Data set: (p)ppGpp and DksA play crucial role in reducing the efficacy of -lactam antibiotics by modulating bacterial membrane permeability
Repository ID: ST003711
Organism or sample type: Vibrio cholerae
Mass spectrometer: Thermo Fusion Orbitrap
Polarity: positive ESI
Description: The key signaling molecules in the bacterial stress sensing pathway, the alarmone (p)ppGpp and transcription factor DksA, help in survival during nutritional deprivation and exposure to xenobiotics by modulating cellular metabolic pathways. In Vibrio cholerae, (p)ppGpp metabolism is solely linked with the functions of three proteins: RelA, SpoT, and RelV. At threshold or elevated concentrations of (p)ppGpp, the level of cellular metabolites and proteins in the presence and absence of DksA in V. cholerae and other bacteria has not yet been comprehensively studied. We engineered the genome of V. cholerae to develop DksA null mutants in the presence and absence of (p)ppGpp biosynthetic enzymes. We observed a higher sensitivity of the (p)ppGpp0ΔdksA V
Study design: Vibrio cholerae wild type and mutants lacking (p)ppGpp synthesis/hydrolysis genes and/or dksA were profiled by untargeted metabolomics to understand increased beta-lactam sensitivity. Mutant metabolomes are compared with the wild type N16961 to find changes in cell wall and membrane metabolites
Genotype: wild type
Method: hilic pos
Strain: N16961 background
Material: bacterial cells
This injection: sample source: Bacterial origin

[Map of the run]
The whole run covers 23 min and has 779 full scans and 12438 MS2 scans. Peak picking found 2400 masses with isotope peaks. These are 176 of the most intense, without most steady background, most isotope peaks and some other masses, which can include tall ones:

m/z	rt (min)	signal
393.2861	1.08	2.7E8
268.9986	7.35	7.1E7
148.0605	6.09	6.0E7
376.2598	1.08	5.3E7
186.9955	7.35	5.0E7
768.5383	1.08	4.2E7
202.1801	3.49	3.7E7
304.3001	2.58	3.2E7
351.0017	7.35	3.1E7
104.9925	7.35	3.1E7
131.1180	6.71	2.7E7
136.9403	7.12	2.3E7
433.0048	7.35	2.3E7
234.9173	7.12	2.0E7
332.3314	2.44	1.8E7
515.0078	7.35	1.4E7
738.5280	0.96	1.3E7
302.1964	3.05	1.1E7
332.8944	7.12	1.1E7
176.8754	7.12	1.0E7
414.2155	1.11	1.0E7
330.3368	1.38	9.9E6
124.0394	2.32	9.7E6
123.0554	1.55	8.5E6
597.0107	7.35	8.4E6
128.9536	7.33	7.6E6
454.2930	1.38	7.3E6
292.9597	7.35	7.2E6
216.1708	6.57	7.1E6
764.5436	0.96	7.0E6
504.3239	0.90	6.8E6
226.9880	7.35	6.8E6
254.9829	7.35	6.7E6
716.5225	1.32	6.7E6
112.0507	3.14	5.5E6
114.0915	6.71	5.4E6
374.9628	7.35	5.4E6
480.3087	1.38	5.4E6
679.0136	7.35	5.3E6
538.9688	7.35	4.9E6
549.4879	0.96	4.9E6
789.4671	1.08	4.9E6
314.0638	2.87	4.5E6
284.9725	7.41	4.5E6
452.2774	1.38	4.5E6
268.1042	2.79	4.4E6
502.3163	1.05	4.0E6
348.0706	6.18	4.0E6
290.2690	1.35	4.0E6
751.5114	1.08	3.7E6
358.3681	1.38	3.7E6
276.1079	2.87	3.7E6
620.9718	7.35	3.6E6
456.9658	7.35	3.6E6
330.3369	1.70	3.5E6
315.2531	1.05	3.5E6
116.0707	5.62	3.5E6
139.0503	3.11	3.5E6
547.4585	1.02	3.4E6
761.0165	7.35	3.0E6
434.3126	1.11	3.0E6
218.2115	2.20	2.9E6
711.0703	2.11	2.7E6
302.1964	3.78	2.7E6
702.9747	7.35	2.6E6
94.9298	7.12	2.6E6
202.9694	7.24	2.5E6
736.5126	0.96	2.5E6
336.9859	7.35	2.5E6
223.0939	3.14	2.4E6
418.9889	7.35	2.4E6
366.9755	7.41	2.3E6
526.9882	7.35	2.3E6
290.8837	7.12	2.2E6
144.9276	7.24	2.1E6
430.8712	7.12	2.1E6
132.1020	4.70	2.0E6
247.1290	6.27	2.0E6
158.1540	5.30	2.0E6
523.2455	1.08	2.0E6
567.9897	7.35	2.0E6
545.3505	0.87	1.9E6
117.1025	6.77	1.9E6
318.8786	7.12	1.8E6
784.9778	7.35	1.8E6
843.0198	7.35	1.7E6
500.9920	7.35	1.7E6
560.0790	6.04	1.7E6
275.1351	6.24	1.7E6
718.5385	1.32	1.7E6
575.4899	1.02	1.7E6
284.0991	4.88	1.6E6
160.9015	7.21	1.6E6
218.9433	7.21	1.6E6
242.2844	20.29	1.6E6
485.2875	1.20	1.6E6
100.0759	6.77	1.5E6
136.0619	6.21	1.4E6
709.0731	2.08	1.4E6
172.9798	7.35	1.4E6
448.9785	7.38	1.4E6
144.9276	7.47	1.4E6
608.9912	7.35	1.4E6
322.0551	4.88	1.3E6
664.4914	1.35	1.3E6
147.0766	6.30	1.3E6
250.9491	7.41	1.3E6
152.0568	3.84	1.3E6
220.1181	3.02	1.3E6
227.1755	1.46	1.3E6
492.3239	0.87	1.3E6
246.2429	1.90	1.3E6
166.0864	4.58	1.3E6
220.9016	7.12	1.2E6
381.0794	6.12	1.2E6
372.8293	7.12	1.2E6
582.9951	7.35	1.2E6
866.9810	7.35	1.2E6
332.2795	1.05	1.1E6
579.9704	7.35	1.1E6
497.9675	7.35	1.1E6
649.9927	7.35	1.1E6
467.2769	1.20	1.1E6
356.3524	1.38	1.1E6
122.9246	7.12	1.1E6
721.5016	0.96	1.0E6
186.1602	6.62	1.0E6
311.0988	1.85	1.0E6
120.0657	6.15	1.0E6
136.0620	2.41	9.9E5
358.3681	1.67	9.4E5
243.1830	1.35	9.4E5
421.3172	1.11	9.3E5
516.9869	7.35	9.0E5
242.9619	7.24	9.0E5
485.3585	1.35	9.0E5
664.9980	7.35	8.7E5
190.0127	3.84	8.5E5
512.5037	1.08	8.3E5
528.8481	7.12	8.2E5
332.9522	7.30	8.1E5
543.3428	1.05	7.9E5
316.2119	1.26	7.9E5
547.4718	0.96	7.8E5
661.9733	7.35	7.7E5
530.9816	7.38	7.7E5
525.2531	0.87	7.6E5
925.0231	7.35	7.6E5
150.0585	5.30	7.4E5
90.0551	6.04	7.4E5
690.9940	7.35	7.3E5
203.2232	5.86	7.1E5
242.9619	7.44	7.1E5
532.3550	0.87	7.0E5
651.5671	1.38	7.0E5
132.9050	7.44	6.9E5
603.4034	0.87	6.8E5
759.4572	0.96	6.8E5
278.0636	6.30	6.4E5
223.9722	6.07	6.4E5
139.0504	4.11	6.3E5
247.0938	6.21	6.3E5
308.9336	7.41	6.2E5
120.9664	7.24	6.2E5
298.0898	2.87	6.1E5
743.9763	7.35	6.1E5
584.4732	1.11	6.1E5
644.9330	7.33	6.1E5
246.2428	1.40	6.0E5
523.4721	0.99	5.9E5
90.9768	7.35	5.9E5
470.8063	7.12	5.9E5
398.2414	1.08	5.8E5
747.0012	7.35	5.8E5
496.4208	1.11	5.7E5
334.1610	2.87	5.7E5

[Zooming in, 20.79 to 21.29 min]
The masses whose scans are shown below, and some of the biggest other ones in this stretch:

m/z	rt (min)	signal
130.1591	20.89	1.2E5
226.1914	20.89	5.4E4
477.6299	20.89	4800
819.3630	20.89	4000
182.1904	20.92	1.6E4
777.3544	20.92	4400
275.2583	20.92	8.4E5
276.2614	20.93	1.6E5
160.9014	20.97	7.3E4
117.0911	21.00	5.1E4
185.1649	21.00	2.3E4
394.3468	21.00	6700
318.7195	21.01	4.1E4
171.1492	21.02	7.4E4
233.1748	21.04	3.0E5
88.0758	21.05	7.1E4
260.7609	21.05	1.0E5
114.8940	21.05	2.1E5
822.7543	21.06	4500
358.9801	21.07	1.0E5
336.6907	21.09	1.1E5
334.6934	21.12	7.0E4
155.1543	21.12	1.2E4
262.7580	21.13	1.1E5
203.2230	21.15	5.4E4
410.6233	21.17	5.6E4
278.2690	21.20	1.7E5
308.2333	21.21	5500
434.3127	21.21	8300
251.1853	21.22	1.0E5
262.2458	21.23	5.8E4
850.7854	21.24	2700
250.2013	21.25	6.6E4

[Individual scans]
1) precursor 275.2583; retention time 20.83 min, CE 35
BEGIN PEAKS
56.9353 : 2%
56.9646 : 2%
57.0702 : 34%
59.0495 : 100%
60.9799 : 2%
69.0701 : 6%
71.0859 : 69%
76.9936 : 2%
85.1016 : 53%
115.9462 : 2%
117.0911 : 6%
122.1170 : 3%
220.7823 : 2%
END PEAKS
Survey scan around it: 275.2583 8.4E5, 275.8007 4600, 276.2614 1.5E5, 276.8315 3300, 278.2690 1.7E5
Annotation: Ion C16H35O3+, likely [M+H]+ of C16H34O3; structure open.
Candidates for C16H34O3 [M+H]+, with the chance of each: 1-(1-decoxypropan-2-yloxy)propan-2-ol, CCCCCCCCCCOCC(C)OCC(C)O: 0.11; CC(C)CCCC(C)CCOCC(C)OCC(C)O (in silico): 0.08; other: 0.81
Annotated peaks: 117.0911 = C6H13O2+; 85.1016 = C6H13+; 71.0859 = C5H11+; 69.0701 = C5H9+; 59.0495 = C3H7O+; 57.0702 = C4H9+

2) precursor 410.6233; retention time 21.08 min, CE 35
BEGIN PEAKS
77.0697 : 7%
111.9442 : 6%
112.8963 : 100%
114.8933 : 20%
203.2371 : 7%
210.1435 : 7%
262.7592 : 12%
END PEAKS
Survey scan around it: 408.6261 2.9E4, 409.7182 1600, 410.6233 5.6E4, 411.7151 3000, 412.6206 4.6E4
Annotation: Likely inorganic or metal-containing ion. A better scan would help confirm this.

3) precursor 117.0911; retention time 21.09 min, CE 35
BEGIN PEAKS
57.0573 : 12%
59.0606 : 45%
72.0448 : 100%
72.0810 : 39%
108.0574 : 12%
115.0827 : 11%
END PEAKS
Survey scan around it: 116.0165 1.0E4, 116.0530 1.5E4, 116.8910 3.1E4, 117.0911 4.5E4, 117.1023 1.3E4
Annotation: Ion C6H13O2+, likely [M+H]+ of C6H12O2; structure open. Some main peaks are unassigned, so the spectrum may be mixed. The spectrum may be mixed.

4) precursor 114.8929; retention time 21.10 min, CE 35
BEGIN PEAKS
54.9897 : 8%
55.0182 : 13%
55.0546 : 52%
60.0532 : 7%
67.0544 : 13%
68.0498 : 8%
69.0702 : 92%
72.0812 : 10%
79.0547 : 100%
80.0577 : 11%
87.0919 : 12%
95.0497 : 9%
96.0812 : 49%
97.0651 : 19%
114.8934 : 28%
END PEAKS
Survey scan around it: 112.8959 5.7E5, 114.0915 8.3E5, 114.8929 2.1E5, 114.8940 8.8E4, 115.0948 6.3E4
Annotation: Not annotated.

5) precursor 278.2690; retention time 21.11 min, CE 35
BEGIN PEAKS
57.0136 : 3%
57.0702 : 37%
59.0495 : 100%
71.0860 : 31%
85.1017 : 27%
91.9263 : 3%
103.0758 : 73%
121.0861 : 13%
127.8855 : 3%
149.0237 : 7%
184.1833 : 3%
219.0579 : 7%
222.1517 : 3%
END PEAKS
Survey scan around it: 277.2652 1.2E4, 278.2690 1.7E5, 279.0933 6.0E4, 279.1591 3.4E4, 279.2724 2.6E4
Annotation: [M+NH4]+ of C15H32O3; a weak lead is 1-[2-(2-methoxyethoxy)ethoxy]decane, CCCCCCCCCCOCCOCCOC or something close to it. Class: Organooxygen compounds.
Annotated peaks: 121.0861 = C5H13O3+; 103.0758 = C5H11O2+; 85.1017 = C6H13+; 71.0860 = C5H11+; 59.0495 = C3H7O+; 57.0702 = C4H9+

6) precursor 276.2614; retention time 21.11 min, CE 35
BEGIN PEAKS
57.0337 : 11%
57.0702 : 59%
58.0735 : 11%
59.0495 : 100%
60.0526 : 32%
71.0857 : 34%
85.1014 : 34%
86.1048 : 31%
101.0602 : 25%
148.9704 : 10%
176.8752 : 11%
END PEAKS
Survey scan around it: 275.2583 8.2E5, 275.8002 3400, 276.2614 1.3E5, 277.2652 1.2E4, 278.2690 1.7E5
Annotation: Ion C16H35O3+, likely [M+H]+ of C16H34O3; structure open. The selected precursor is its M+1 isotope peak.

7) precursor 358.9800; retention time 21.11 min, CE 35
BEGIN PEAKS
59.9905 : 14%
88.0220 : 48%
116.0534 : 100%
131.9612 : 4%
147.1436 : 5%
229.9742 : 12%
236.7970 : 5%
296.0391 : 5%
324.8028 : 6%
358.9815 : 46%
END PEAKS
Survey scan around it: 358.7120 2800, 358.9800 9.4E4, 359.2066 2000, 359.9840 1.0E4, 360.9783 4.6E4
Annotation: Probably not a sample metabolite as such: aluminium adduct ion, AlC15H8O7S+.

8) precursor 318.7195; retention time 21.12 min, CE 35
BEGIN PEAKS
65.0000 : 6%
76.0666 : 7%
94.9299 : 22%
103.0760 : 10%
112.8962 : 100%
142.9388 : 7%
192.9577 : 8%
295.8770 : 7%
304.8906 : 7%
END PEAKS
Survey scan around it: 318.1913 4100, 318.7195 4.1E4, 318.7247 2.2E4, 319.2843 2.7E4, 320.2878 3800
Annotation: Likely inorganic or metal-containing ion. A better scan would help confirm this. The spectrum may be mixed.

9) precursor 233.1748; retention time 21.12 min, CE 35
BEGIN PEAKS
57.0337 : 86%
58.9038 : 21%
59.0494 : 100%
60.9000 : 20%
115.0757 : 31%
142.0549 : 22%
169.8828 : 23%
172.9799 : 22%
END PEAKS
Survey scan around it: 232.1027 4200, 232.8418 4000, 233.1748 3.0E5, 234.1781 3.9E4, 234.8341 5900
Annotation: Ion C12H25O4+, likely [M+H]+ of C12H24O4; structure open.
Annotated peaks: 115.0757 = C6H11O2+; 59.0494 = C3H7O+; 57.0337 = C3H5O+

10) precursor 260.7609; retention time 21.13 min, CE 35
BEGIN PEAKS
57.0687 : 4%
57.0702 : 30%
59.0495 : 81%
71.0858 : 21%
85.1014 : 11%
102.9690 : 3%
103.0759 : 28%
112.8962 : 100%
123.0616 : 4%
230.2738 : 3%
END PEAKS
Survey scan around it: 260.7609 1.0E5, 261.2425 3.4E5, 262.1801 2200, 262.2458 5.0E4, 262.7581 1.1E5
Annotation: By mass alone: 59.0495 C3H7O+, 57.0702 C4H9+. The spectrum may be mixed.

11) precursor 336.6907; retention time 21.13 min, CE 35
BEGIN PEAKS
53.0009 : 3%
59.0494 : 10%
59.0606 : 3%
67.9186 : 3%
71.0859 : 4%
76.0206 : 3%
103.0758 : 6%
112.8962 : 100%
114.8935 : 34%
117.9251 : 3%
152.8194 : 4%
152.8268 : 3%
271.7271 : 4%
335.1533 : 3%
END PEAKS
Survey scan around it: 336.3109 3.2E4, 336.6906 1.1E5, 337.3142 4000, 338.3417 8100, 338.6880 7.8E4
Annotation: Likely inorganic or metal-containing ion.

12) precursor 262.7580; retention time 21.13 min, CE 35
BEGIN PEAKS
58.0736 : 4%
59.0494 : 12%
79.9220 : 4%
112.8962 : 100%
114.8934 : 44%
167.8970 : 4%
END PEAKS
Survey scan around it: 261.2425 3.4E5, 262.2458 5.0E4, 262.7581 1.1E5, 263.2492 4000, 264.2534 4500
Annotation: Likely inorganic or metal-containing ion. A better scan would help confirm this.

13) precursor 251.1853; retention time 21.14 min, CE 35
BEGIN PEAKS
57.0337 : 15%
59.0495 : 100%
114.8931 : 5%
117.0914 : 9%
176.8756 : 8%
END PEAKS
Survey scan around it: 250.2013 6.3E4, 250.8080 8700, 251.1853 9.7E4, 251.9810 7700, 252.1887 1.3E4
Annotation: Tentatively Tetrapropylene glycol, CC(O)COC(C)COC(C)COC(C)CO (C12H26O5, [M+H]+). Class: Organooxygen compounds.
Candidates for C12H26O5 [M+H]+, with the chance of each: Tetrapropylene glycol, CC(O)COC(C)COC(C)COC(C)CO: 0.53; CC(O)COC(C)COCC(C)OCC(C)O: 0.06; 1-[2-[2-(2-hydroxypropoxy)propoxy]propoxy]propan-2-ol, CC(O)COCC(C)OCC(C)OCC(C)O: 0.05; CC(O)COCC(C)OC(C)COCC(C)O: 0.05; 3-[3-[3-(3-hydroxypropoxy)propoxy]propoxy]propan-1-ol, OCCCOCCCOCCCOCCCO: 0.05; other: 0.26
Annotated peaks: 117.0914 = C6H13O2+; 59.0495 = C3H7O+; 57.0337 = C3H5O+

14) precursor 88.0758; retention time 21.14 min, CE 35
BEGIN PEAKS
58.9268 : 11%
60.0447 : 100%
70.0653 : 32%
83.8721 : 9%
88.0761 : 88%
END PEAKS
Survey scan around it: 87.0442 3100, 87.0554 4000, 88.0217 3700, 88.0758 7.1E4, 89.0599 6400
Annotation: Ion C4H10NO+, likely [M+H]+ of C4H9NO; structure open.
Candidates for C4H9NO [M+H]+, with the chance of each: N-ethylacetamide, CCNC(C)=O: 0.38; Butyramide, CCCC(N)=O: 0.09; N-cyclopropyl-N-methylhydroxylamine, CN(O)C1CC1: 0.05; other: 0.48
Annotated peaks: 88.0761 = C4H10NO+ (precursor); 70.0653 = C4H8N+; 60.0447 = C2H6NO+

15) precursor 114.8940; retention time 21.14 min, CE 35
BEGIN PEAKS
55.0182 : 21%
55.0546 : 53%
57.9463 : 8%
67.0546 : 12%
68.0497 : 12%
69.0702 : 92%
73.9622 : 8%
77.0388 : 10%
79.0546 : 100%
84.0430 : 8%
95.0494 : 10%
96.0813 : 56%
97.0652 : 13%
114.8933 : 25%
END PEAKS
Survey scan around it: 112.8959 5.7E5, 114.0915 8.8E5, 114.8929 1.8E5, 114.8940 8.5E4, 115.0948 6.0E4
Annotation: Unassigned.

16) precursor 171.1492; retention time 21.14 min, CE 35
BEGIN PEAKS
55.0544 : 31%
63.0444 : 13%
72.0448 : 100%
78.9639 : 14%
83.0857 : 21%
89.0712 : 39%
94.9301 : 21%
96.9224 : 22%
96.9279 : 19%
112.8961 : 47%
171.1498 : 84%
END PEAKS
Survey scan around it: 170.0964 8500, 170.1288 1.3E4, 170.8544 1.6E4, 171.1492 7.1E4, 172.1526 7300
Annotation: Tentatively 3-Cyclohexyl-1,1-dimethylurea, CN(C)C(=O)NC1CCCCC1 (C9H18N2O, [M+H]+).
Candidates for C9H18N2O [M+H]+, with the chance of each: 3-Cyclohexyl-1,1-dimethylurea, CN(C)C(=O)NC1CCCCC1: 0.59; N,N,4,4,6-pentamethyl-5,6-dihydro-1,3-oxazin-2-amine, CC1CC(C)(C)N=C(N(C)C)O1: 0.05; other: 0.36
Annotated peaks: 171.1498 = C9H19N2O+ (precursor); 89.0712 = C3H9N2O+; 83.0857 = C6H11+; 72.0448 = C3H6NO+; 55.0544 = C4H7+

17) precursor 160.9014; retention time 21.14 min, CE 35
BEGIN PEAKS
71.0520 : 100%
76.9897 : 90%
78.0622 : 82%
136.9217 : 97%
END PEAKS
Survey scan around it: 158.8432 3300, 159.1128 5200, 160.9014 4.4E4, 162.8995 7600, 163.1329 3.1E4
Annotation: Likely inorganic or metal-containing ion. A better scan would help confirm this.

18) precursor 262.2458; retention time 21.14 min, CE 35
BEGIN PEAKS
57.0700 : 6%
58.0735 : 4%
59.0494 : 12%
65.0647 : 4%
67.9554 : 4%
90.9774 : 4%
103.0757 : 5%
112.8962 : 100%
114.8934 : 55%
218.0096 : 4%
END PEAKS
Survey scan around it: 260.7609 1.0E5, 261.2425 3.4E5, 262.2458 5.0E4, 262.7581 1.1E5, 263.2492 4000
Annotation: The ion is C15H33O3+. The selected precursor is its M+1 isotope peak. The spectrum may be mixed.

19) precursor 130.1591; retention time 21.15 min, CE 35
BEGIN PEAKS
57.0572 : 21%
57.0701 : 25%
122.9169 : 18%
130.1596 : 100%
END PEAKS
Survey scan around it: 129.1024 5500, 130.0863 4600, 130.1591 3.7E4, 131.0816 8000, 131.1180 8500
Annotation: The ion is C8H20N+.

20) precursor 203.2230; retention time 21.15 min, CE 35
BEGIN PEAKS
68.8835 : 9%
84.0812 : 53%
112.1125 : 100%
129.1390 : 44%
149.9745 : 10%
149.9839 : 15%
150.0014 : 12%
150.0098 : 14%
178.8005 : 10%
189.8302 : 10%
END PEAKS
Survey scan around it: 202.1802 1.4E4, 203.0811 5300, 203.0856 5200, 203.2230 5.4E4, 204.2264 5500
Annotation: The ion is C10H27N4+. A better scan would help confirm this. Some main peaks are unassigned, so the spectrum may be mixed.

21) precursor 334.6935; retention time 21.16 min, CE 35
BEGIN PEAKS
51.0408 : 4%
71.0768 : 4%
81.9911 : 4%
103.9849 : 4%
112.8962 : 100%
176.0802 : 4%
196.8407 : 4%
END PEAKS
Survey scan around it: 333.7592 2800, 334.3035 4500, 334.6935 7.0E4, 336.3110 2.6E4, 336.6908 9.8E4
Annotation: Likely inorganic or metal-containing ion.

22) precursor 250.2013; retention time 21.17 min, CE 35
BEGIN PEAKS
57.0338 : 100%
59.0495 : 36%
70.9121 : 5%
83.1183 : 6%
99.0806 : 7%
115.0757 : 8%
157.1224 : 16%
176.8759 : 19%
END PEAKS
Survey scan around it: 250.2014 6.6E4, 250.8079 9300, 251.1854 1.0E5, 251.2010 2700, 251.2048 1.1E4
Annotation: Tentative composition C12H28NO4+.
Candidates for C12H24O4 [M+NH4]+, with the chance of each: C=CCOCC(C)OCC(C)OCC(C)O: 0.31; 2-[2-(2-prop-2-enoxypropoxy)propoxy]propan-1-ol, C=CCOC(C)COC(C)COC(C)CO: 0.05; other: 0.64
Annotated peaks: 157.1224 = C9H17O2+; 115.0757 = C6H11O2+; 99.0806 = C6H11O+; 59.0495 = C3H7O+; 57.0338 = C3H5O+

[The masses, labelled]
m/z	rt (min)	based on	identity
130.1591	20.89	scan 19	probably C8H20N+
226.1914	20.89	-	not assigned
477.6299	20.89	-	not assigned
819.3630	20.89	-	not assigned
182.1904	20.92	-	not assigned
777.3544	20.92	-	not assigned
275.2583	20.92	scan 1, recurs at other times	probably C16H34O3 [M+H]+ (perhaps background, or a peak's tail)
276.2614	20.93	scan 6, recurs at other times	perhaps an isotope peak of C16H35O3+ (perhaps background, or a peak's tail)
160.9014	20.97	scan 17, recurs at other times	probably an inorganic or metal-containing ion (perhaps background, or a peak's tail)
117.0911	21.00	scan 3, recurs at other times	probably C6H12O2 [M+H]+ (the spectrum may be mixed) (perhaps background, or a peak's tail)
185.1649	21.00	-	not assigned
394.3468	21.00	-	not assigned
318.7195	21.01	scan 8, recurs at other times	probably an inorganic or metal-containing ion (perhaps background, or a peak's tail)
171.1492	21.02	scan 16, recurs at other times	tentatively 3-Cyclohexyl-1,1-dimethylurea, C9H18N2O [M+H]+ (perhaps background, or a peak's tail)
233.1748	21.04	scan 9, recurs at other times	probably C12H24O4 [M+H]+ (perhaps background, or a peak's tail)
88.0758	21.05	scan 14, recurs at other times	probably C4H9NO [M+H]+ (perhaps background, or a peak's tail)
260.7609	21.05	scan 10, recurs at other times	not assigned (perhaps background, or a peak's tail)
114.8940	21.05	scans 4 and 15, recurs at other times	not assigned (perhaps background, or a peak's tail)
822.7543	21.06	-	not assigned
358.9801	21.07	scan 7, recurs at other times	probably an aluminium adduct ion (perhaps background, or a peak's tail)
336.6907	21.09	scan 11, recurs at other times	probably an inorganic or metal-containing ion (perhaps background, or a peak's tail)
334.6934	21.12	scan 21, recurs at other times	probably an inorganic or metal-containing ion (perhaps background, or a peak's tail)
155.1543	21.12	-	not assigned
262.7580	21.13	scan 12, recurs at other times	probably an inorganic or metal-containing ion (perhaps background, or a peak's tail)
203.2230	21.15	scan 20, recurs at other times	probably C10H27N4+ (the spectrum may be mixed) (perhaps background, or a peak's tail)
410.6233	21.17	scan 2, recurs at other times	probably an inorganic or metal-containing ion (perhaps background, or a peak's tail)
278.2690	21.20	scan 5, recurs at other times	tentatively 1-[2-(2-methoxyethoxy)ethoxy]decane or an isomer, C15H32O3 [M+NH4]+, usually a lab contaminant (perhaps background, or a peak's tail)
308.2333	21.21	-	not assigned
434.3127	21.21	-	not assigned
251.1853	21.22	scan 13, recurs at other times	tentatively Tetrapropylene glycol, C12H26O5 [M+H]+, usually a lab contaminant (perhaps background, or a peak's tail)
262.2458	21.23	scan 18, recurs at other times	perhaps an isotope peak of C15H33O3+ (perhaps background, or a peak's tail)
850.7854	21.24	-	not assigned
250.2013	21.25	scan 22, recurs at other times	tentatively C12H28NO4+ (perhaps background, or a peak's tail)